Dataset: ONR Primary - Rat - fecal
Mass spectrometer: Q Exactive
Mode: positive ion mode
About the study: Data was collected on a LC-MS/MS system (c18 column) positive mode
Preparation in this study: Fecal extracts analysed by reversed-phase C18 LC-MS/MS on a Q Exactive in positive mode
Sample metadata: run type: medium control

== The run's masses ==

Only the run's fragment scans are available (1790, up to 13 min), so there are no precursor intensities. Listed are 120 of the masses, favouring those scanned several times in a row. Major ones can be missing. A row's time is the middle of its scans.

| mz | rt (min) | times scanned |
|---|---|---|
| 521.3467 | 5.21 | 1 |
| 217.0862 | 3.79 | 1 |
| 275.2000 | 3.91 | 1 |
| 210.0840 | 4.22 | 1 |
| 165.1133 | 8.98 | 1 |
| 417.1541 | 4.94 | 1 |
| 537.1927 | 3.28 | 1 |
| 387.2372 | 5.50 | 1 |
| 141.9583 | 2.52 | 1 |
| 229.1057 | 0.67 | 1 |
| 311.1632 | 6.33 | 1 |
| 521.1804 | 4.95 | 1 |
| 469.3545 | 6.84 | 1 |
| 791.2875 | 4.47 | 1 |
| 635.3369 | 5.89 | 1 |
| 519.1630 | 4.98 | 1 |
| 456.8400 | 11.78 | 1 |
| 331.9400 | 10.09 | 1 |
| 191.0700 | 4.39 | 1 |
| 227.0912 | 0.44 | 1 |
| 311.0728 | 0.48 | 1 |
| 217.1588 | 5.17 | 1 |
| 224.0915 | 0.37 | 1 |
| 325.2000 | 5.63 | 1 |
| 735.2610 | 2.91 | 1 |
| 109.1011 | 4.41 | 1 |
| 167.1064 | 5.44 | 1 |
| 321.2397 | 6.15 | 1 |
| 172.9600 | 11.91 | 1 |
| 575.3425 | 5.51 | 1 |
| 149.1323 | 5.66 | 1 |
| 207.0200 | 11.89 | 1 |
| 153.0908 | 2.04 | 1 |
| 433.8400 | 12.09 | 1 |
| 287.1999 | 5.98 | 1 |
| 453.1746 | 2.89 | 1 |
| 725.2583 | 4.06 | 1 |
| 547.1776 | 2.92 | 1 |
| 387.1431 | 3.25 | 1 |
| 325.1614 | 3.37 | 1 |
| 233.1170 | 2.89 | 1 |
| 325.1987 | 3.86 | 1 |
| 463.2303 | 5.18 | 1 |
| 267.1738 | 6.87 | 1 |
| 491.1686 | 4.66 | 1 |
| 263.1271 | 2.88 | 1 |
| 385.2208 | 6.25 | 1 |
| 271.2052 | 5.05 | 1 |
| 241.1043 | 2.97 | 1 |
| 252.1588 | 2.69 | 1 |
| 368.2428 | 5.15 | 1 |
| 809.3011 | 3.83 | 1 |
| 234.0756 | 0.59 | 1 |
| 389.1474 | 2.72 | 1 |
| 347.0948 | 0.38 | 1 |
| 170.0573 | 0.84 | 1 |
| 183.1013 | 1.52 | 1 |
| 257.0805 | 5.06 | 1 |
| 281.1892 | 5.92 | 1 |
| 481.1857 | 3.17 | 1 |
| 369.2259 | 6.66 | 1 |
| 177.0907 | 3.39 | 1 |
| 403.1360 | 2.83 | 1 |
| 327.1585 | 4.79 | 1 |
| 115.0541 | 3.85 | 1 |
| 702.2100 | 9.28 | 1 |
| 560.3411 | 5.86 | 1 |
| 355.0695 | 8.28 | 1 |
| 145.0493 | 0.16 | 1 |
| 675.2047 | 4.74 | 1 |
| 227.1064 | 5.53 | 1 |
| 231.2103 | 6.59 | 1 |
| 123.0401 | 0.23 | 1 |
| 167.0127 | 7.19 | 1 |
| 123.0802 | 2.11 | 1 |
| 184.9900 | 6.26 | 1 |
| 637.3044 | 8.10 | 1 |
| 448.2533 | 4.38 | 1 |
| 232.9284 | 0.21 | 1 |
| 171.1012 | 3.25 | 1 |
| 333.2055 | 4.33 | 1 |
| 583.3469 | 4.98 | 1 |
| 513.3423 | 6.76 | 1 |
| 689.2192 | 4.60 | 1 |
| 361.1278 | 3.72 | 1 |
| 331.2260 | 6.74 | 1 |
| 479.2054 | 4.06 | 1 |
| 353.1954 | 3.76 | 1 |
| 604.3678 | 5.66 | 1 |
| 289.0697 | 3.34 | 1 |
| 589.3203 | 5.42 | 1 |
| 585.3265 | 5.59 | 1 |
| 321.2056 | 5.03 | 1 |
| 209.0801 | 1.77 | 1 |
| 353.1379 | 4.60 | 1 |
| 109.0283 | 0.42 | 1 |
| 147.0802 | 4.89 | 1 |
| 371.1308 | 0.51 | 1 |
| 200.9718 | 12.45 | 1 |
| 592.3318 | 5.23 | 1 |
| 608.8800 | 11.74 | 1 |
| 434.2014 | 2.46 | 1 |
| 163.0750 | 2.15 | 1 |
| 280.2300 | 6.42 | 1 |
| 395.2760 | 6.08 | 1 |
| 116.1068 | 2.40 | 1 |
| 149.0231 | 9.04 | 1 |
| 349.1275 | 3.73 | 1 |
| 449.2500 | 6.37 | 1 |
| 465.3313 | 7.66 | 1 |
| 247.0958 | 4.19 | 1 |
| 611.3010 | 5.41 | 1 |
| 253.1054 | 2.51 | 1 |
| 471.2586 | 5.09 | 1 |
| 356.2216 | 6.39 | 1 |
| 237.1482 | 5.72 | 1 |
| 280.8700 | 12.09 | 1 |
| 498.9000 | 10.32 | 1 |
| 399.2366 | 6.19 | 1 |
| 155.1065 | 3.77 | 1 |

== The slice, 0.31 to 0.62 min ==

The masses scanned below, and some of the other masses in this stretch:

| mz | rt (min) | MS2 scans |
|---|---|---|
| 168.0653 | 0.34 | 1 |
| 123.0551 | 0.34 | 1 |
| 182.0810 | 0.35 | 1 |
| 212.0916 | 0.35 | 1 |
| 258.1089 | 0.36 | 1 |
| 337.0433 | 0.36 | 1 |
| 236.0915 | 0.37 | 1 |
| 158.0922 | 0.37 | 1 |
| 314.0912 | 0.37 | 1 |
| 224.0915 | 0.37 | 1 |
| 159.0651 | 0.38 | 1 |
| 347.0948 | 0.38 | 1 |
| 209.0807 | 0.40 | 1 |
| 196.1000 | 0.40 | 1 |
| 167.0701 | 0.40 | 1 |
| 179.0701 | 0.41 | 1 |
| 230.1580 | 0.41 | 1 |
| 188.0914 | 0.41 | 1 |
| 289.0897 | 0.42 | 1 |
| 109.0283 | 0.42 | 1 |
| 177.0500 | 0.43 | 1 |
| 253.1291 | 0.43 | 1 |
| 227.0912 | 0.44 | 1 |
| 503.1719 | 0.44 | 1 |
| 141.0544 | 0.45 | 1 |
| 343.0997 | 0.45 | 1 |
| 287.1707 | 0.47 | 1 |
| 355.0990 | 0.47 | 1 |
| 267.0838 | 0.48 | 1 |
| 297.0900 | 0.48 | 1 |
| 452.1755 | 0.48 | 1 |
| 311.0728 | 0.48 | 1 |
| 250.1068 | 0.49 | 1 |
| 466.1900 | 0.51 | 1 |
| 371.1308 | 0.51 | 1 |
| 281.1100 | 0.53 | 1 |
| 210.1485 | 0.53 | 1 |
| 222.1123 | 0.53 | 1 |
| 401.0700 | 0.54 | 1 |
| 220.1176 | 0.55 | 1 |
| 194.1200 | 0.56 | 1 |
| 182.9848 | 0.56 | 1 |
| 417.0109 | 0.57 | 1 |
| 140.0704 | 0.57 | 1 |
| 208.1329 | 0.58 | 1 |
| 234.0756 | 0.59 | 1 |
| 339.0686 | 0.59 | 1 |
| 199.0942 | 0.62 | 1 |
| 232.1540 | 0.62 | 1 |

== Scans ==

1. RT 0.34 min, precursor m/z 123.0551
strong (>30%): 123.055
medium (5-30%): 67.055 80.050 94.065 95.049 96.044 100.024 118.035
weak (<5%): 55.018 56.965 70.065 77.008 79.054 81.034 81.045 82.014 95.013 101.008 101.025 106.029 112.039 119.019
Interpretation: Best ion formula, uncertain: C6H7N2O+.

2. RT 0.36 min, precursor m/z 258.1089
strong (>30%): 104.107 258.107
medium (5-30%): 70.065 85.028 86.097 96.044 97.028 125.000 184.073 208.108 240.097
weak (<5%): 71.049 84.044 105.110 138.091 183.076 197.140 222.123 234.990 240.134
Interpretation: Best ion formula, uncertain: C8H21NO6P+. (p = 0.66).
Peak formulas, by exact mass:
  258.107: precursor
  184.073: C5H15NO4P+ (loss of C3H6O2)
  125.000: C2H6O4P+
  104.107: C5H14NO+
  97.028: C5H5O2+
  96.044: C5H6NO+
  86.097: C5H12N+
  85.028: C4H5O2+
  70.065: C4H8N+

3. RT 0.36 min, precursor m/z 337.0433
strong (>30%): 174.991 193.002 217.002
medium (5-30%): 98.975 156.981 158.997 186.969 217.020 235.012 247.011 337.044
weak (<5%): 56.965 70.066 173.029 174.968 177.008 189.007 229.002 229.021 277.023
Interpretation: Likely metal adduct ion. (p = 0.84)

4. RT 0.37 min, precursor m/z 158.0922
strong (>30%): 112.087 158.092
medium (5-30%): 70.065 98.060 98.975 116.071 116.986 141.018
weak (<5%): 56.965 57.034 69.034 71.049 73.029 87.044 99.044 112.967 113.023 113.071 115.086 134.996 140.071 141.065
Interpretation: Ion C6H12N3O2+, likely [M+H]+ of C6H11N3O2; structure open. (p = 0.81).
Possible structures for C6H11N3O2 [M+H]+ (probability):
  NC1=NCCCC(C(=O)O)N1 0.14
  2-amino-7-hydroxy-4,5,6,7-tetrahydro-1H-1,3-diazocin-8-one, NC1=NCCCC(O)C(=O)N1 0.04
  4,6-dimethyl-1,2,5-triazepane-3,7-dione, CC1NC(C)C(O)=NN=C1O 0.03
  none of these 0.79
Peak formulas, by exact mass:
  158.092: precursor
  141.065: C6H9N2O2+ (loss of NH3)
  116.071: C5H10NO2+ (loss of CH2N2)
  115.086: C5H11N2O+ (loss of HNCO)
  113.071: C5H9N2O+ (loss of CH3NO)
  112.087: C5H10N3+ (loss of CH2O2)
  99.044: C5H7O2+ (loss of CH5N3)
  98.060: C5H8NO+ (loss of CH4N2O)
  87.044: C4H7O2+ (loss of C2H5N3)
  73.029: C3H5O2+ (loss of C3H7N3)
  71.049: C4H7O+ (loss of C2H5N3O)
  70.065: C4H8N+ (loss of C2H4N2O2)
  69.034: C4H5O+ (loss of C2H7N3O)
  57.034: C3H5O+

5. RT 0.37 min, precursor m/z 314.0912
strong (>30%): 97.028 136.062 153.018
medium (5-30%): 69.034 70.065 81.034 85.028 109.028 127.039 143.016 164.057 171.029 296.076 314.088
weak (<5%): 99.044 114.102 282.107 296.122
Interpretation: [M+H]+ of C11H15N5O4S; a weak lead is 5'-Deoxy-5'-(methylsulfinyl)adenosine, C[S+]([O-])CC1OC(n2cnc3c(N)ncnc32)C(O)C1O or something close to it. (p = 0.60). Likely class: 5'-deoxyribonucleosides.
Possible structures for C11H15N5O4S [M+H]+ (probability):
  5'-Deoxy-5'-(methylsulfinyl)adenosine, C[S+]([O-])CC1OC(n2cnc3c(N)ncnc32)C(O)C1O 0.15
  none of these 0.85
Peak formulas, by exact mass:
  314.088: precursor
  164.057: C6H6N5O+
  153.018: C7H5O4+
  143.016: C6H7O2S+
  136.062: C5H6N5+
  127.039: C6H7O3+
  109.028: C6H5O2+
  99.044: C5H7O2+
  97.028: C5H5O2+
  85.028: C4H5O2+
  81.034: C5H5O+
  70.065: C4H8N+
  69.034: C4H5O+

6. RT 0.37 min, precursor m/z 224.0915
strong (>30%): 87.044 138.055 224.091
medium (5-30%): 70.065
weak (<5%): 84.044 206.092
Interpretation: Ion C11H14NO4+, likely [M+H]+ of C11H13NO4; structure open. (p = 0.85).
Peak formulas, by exact mass:
  224.091: precursor
  138.055: C7H8NO2+ (loss of C4H6O2)
  87.044: C4H7O2+
  84.044: C4H6NO+
  70.065: C4H8N+

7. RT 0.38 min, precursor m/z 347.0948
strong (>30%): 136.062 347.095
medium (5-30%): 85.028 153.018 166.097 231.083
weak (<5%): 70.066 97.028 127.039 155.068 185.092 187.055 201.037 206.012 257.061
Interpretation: Best ion formula, uncertain: C12H20NaO10+. Possibly formed in the source. (p = 0.69).
Peak formulas, by exact mass:
  347.095: precursor
  231.083: C8H16NaO6+
  201.037: C6H10NaO6+
  155.068: C6H12NaO3+
  153.018: C7H5O4+
  127.039: C6H7O3+
  97.028: C5H5O2+
  85.028: C4H5O2+

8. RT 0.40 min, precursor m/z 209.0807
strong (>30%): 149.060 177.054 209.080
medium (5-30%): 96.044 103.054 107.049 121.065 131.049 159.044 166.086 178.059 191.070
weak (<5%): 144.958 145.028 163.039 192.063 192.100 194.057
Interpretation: The ion is C11H13O4+. (p = 1.00).
Peak formulas, by exact mass:
  209.080: precursor
  191.070: C11H11O3+ (loss of H2O)
  177.054: C10H9O3+ (loss of CH4O)
  159.044: C10H7O2+
  149.060: C9H9O2+ (loss of C2H4O2)
  145.028: C9H5O2+
  131.049: C9H7O+ (loss of C2H6O3)
  121.065: C8H9O+ (loss of C3H4O3)
  107.049: C7H7O+
  103.054: C8H7+

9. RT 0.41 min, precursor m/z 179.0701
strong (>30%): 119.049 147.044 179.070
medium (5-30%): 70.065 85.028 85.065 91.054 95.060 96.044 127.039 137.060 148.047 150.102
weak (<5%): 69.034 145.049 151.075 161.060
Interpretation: Level 4: C10H11O3+.
Peak formulas, by exact mass:
  179.070: precursor
  151.075: C9H11O2+ (loss of CO)
  147.044: C9H7O2+ (loss of CH4O)
  137.060: C8H9O2+ (loss of C2H2O)
  127.039: C6H7O3+ (loss of C4H4)
  119.049: C8H7O+ (loss of C2H4O2)
  91.054: C7H7+ (loss of C3H4O3)
  85.028: C4H5O2+ (loss of C6H6O)
  69.034: C4H5O+

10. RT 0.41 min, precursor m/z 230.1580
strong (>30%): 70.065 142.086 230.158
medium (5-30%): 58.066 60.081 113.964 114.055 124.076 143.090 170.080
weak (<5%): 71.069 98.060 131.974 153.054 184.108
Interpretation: [M]+ of C11H21N2O3; best candidate, uncertain: Tmap, CC(C(=O)N1CCCC1C(=O)[O-])[N+](C)(C)C. (p = 0.63) Likely class: Carboxylic acids and derivatives. The selected precursor is its M+1 isotope peak.

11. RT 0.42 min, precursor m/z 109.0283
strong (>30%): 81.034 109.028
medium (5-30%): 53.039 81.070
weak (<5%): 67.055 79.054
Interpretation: The ion is C6H5O2+. (p = 1.00).
Possible structures (probability):
  1,4-benzoquinone, O=C1C=CC(=O)C=C1 as [M+H]+ 0.27
  5-Hydroxymethyl-2-furancarboxaldehyde, O=Cc1ccc(CO)o1 as [M+H-H2O]+ 0.10
  1,2-Benzoquinone, O=C1C=CC=CC1=O as [M+H]+ 0.06
  none of these 0.57
Peak formulas, by exact mass:
  109.028: precursor
  81.034: C5H5O+ (loss of CO)
  53.039: C4H5+ (loss of C2O2)

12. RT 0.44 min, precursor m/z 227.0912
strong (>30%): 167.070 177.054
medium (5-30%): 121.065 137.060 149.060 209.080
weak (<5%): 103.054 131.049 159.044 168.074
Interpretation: Ion C11H15O5+, likely [M+H]+ of C11H14O5; structure open. (p = 0.99).
Peak formulas, by exact mass:
  209.080: C11H13O4+ (loss of H2O)
  177.054: C10H9O3+
  167.070: C9H11O3+ (loss of C2H4O2)
  159.044: C10H7O2+
  149.060: C9H9O2+ (loss of C2H6O3)
  137.060: C8H9O2+ (loss of C3H6O3)
  131.049: C9H7O+
  121.065: C8H9O+

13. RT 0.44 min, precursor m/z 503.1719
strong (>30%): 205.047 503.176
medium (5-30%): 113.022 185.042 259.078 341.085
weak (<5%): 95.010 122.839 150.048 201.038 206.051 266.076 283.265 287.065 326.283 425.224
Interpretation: Ion C20H32NaO13+, likely [M+Na]+ of C20H32O13; structure open. (p = 0.90).
Peak formulas, by exact mass:
  503.176: precursor
  341.085: C13H18NaO9+
  259.078: C9H16NaO7+
  205.047: C9H10NaO4+
  185.042: C6H10NaO5+
  95.010: C3H4NaO2+

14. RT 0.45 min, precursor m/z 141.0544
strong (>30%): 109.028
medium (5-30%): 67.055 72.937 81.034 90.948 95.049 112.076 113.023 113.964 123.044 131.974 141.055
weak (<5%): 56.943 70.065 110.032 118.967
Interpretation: Ion C7H9O3+, likely [M+H]+ of C7H8O3; structure open. (p = 0.96).
Possible structures for C7H8O3 [M+H]+ (probability):
  2-Methoxyhydroquinone, COc1cc(O)ccc1O 0.27
  3-Methoxycatechol, COc1cccc(O)c1O 0.05
  4-methoxybenzene-1,3-diol, COc1ccc(O)cc1O 0.05
  2-methoxyresorcinol, COc1c(O)cccc1O 0.04
  methyl (2E,4E)-6-oxohexa-2,4-dienoate, COC(=O)C=CC=CC=O 0.04
  none of these 0.55
Peak formulas, by exact mass:
  141.055: precursor
  123.044: C7H7O2+ (loss of H2O)
  113.023: C5H5O3+ (loss of C2H4)
  109.028: C6H5O2+ (loss of CH4O)
  95.049: C6H7O+ (loss of CH2O2)
  81.034: C5H5O+ (loss of C2H4O2)
  67.055: C5H7+ (loss of C2H2O3)

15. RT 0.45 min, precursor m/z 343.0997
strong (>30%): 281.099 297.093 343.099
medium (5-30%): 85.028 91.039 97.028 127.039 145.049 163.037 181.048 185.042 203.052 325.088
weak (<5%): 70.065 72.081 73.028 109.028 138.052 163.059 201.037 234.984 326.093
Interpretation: Ion C13H20NaO9+, likely [M+Na]+ of C13H20O9; structure open. (p = 0.98).
Peak formulas, by exact mass:
  343.099: precursor
  325.088: C13H18NaO8+ (loss of H2O)
  297.093: C12H18NaO7+ (loss of CH2O2)
  281.099: C12H18NaO6+ (loss of CH2O3)
  203.052: C6H12NaO6+
  185.042: C6H10NaO5+
  181.048: C7H10NaO4+
  163.059: C6H11O5+
  163.037: C7H8NaO3+
  145.049: C6H9O4+
  127.039: C6H7O3+
  97.028: C5H5O2+
  91.039: C3H7O3+
  85.028: C4H5O2+
  73.028: C3H5O2+

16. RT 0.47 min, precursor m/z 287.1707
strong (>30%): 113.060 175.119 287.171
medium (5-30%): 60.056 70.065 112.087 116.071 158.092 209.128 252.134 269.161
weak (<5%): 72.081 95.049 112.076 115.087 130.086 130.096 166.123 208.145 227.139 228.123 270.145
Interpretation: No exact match. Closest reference: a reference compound, CCCC=CC(=O)NC(CCCNC(=N)N)C(=O)O ([M+H]+ 271.1765), shifted by +15.9949 (+O). Likely C12H22N4O4, observed as [M+H]+. Probably an extra oxygen (hydroxylated or oxidized form); the site is not known. The formula is firmer than the structure.
Peak formulas, by exact mass:
  287.171: precursor
  270.145: C12H20N3O4+ (loss of NH3)
  269.161: C12H21N4O3+ (loss of H2O)
  228.123: C11H18NO4+ (loss of CH5N3)
  227.139: C11H19N2O3+ (loss of CH4N2O)
  209.128: C11H17N2O2+ (loss of CH6N2O2)
  208.145: C11H18N3O+ (loss of CH5NO3)
  175.119: C6H15N4O2+
  166.123: C10H16NO+
  158.092: C6H12N3O2+
  130.086: C6H12NO2+
  116.071: C5H10NO2+
  115.087: C5H11N2O+
  113.060: C6H9O2+
  112.087: C5H10N3+
  95.049: C6H7O+
  72.081: C4H10N+
  70.065: C4H8N+

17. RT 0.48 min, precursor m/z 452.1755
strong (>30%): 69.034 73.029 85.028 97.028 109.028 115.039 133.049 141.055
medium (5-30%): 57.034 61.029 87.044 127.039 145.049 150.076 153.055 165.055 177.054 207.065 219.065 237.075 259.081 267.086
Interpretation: Ion C18H30NO12+, likely [M+NH4]+ of C18H26O12; structure open. (p = 0.99). Likely class: Organooxygen compounds.
Peak formulas, by exact mass:
  259.081: C11H15O7+
  237.075: C12H13O5+
  219.065: C12H11O4+
  207.065: C11H11O4+
  177.054: C10H9O3+
  165.055: C9H9O3+
  153.055: C8H9O3+
  150.076: C5H12NO4+
  145.049: C6H9O4+
  141.055: C7H9O3+
  133.049: C5H9O4+
  127.039: C6H7O3+
  115.039: C5H7O3+
  109.028: C6H5O2+
  97.028: C5H5O2+
  87.044: C4H7O2+
  85.028: C4H5O2+
  73.029: C3H5O2+
  69.034: C4H5O+
  61.029: C2H5O2+
  57.034: C3H5O+

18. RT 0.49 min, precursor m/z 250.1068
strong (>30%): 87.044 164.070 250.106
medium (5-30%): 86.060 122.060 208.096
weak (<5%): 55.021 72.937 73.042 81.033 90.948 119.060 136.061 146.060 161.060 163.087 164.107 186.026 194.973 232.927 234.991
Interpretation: The ion is C13H16NO4+. (p = 0.98).
Peak formulas, by exact mass:
  250.106: precursor
  208.096: C11H14NO3+ (loss of C2H2O)
  164.107: C10H14NO+ (loss of C3H2O3)
  164.070: C9H10NO2+ (loss of C4H6O2)
  161.060: C10H9O2+ (loss of C3H7NO2)
  146.060: C9H8NO+
  136.061: C4H10NO4+
  122.060: C7H8NO+
  87.044: C4H7O2+
  86.060: C4H8NO+
  81.033: C5H5O+

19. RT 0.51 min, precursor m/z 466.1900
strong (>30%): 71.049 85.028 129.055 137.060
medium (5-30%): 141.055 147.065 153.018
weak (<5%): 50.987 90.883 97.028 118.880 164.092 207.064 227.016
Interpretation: Ion C19H32NO12+, likely [M+NH4]+ of C19H28O12; structure open. (p = 0.99). Likely class: Organooxygen compounds.
Possible structures for C19H28O12 [M+NH4]+ (probability):
  COc1cc(O)ccc1OC1OC(COC2OC(C)C(O)C(O)C2O)C(O)C(O)C1O 0.07
  COc1cc(OC2OC(COC3OC(C)C(O)C(O)C3O)C(O)C(O)C2O)ccc1O 0.04
  none of these 0.89
Peak formulas, by exact mass:
  164.092: C6H14NO4+
  153.018: C7H5O4+
  147.065: C6H11O4+
  141.055: C7H9O3+
  137.060: C8H9O2+
  129.055: C6H9O3+
  97.028: C5H5O2+
  85.028: C4H5O2+
  71.049: C4H7O+

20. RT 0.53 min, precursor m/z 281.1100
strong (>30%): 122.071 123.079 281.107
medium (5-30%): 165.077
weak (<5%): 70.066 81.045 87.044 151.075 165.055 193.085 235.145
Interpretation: Low-mass fragments fit 81.045 C4H5N2+.

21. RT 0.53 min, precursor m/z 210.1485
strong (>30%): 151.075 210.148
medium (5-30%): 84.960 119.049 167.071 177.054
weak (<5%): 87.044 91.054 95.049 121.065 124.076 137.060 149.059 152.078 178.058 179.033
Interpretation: The ion is C12H20NO2+. (p = 1.00). Likely class: Phenols.
Peak formulas, by exact mass:
  210.148: precursor
  151.075: C9H11O2+ (loss of C3H9N)
  137.060: C8H9O2+ (loss of C4H11N)
  124.076: C7H10NO+ (loss of C5H10O)
  121.065: C8H9O+ (loss of C4H11NO)
  91.054: C7H7+

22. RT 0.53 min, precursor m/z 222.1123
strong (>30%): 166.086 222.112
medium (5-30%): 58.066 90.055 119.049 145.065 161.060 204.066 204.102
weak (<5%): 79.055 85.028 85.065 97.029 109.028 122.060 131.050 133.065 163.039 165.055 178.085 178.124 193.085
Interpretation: The ion is C12H16NO3+. (p = 0.97).
Possible structures for C12H15NO3 [M+H]+ (probability):
  3-phenyl-2-(propanoylamino)propanoic acid, CCC(=O)NC(Cc1ccccc1)C(=O)O 0.13
  none of these 0.87
Peak formulas, by exact mass:
  222.112: precursor
  204.102: C12H14NO2+ (loss of H2O)
  193.085: C11H13O3+ (loss of CH3N)
  178.124: C11H16NO+ (loss of CO2)
  178.085: C10H12NO2+ (loss of C2H4O)
  166.086: C9H12NO2+ (loss of C3H4O)
  165.055: C9H9O3+ (loss of C3H7N)
  163.039: C9H7O3+ (loss of C3H9N)
  161.060: C10H9O2+ (loss of C2H7NO)
  145.065: C10H9O+ (loss of C2H7NO2)
  133.065: C9H9O+ (loss of C3H7NO2)
  131.050: C9H7O+ (loss of C3H9NO2)
  122.060: C7H8NO+
  119.049: C8H7O+
  109.028: C6H5O2+
  97.029: C5H5O2+
  90.055: C3H8NO2+
  85.065: C5H9O+
  85.028: C4H5O2+
  79.055: C6H7+
  58.066: C3H8N+

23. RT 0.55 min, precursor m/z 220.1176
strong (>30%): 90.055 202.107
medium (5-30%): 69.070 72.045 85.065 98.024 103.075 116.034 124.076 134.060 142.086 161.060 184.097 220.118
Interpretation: C9H17NO5, seen as [M+H]+. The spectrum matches pantothenic acid, CC(C)(CO)C(O)C(=O)NCCC(=O)O (MSI level 2). Class: Organooxygen compounds.
Peak formulas, by exact mass:
  220.118: precursor
  202.107: C9H16NO4+ (loss of H2O)
  184.097: C9H14NO3+ (loss of 2 H2O)
  142.086: C7H12NO2+ (loss of C2H6O3)
  124.076: C7H10NO+
  116.034: C4H6NO3+
  103.075: C5H11O2+
  98.024: C4H4NO2+
  90.055: C3H8NO2+
  85.065: C5H9O+
  72.045: C3H6NO+
  69.070: C5H9+

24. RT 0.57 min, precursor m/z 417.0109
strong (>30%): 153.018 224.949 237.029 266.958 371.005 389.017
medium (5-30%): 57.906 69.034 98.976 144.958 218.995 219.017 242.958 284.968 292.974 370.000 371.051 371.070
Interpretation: Neutral losses: CO to 389.017, CH2O2 to 371.005. Low-mass fragments fit 69.034 C4H5O+.

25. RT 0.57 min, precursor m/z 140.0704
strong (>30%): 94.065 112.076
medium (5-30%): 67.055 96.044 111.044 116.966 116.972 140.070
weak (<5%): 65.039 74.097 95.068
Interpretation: The ion is C7H10NO2+. (p = 0.99).
Peak formulas, by exact mass:
  140.070: precursor
  112.076: C6H10NO+ (loss of CO)
  111.044: C6H7O2+ (loss of CH3N)
  96.044: C5H6NO+ (loss of C2H4O)
  94.065: C6H8N+ (loss of CH2O2)
  67.055: C5H7+ (loss of C2H3NO2)
  65.039: C5H5+ (loss of C2H5NO2)

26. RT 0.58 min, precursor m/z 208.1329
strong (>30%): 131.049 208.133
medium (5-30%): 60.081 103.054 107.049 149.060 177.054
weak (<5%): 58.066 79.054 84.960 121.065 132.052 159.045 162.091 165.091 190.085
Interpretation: The ion is C12H18NO2+. (p = 1.00).
Peak formulas, by exact mass:
  208.133: precursor
  165.091: C10H13O2+ (loss of C2H5N)
  162.091: C10H12NO+ (loss of C2H6O)
  149.060: C9H9O2+ (loss of C3H9N)
  131.049: C9H7O+
  121.065: C8H9O+ (loss of C4H9NO)
  107.049: C7H7O+
  103.054: C8H7+
  79.054: C6H7+
  60.081: C3H10N+
  58.066: C3H8N+

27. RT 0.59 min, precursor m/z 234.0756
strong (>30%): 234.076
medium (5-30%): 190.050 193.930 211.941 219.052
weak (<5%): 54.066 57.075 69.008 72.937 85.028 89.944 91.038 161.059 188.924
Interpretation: Ion C12H12NO4+, likely [M+H]+ of C12H11NO4; structure open. (p = 0.82).
Possible structures (probability):
  Casimiroin, COc1cc(=O)n(C)c2c3c(ccc12)OCO3 as [M+H]+ 0.22
  Bergapten, COc1c2ccoc2cc2oc(=O)ccc12 as [M+NH4]+ 0.06
  none of these 0.72
Peak formulas, by exact mass:
  234.076: precursor
  219.052: C11H9NO4+•
  190.050: C10H8NO3+ (loss of C2H4O)
  161.059: C10H9O2+ (loss of C2H3NO2)
  91.038: C3H7O3+
  85.028: C4H5O2+

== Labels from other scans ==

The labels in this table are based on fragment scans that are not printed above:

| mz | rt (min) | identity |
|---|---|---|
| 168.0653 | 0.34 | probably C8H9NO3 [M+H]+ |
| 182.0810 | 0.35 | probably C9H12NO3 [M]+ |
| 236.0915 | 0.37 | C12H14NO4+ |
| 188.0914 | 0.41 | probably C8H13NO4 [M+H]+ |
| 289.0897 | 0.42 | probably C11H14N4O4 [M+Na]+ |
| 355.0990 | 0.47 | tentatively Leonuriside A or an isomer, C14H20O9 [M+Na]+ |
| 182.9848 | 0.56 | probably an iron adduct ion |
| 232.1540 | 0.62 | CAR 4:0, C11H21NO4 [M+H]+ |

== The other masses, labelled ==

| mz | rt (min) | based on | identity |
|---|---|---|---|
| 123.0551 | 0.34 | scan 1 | tentatively C6H7N2O+ |
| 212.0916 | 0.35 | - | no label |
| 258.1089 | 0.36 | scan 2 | tentatively C8H21NO6P+ |
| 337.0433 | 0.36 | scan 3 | probably a metal adduct ion |
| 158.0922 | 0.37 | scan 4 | probably C6H11N3O2 [M+H]+ |
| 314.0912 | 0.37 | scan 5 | tentatively 5'-Deoxy-5'-(methylsulfinyl)adenosine or an isomer, C11H15N5O4S [M+H]+ |
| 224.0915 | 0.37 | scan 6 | probably C11H13NO4 [M+H]+ |
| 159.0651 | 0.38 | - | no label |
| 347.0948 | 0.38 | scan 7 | tentatively C12H20NaO10+ |
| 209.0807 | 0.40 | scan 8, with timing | probably [M+H-H2O]+ of the molecule that gives 227.0912 (C11H14O5) |
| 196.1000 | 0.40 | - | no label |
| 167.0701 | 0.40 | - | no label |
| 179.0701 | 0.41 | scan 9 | C10H11O3+ |
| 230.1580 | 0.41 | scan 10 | perhaps an isotope peak of C11H21N2O3+ |
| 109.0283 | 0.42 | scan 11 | C6H5O2+ |
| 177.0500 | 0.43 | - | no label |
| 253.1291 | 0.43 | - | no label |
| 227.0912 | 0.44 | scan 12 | probably C11H14O5 [M+H]+ |
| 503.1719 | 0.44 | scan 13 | probably C20H32O13 [M+Na]+ |
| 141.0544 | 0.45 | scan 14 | probably C7H8O3 [M+H]+ |
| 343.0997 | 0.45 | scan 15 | probably C13H20O9 [M+Na]+ |
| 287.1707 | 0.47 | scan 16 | probably C12H22N4O4 [M+H]+ |
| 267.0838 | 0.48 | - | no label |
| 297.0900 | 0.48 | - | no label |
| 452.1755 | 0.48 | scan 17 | probably C18H26O12 [M+NH4]+ |
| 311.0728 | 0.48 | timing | probably [M+2Na-H]+ of the molecule that gives 289.0897 (C11H14N4O4) |
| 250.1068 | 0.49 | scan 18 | C13H16NO4+ |
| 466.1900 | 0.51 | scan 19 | probably C19H28O12 [M+NH4]+ |
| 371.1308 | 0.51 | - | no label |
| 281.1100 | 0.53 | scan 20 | no label |
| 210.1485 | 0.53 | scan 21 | C12H20NO2+ |
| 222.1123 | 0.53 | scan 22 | C12H16NO3+ |
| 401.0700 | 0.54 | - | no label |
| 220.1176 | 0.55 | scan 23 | putatively pantothenic acid, C9H17NO5 [M+H]+ |
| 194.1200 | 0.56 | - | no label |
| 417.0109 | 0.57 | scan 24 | no label |
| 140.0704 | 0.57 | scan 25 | C7H10NO2+ |
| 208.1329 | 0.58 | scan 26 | C12H18NO2+ |
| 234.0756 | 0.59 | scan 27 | probably C12H11NO4 [M+H]+ |
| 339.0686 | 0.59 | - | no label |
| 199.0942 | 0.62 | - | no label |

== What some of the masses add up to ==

- At 0.42 min, 2 masses probably come from one molecule, C11H14N4O4: 289.0897 [M+Na]+ and 311.0728 [M+2Na-H]+.
- At 0.44 min, 2 masses probably come from one molecule, C11H14O5: 227.0912 [M+H]+ and 209.0807 [M+H-H2O]+.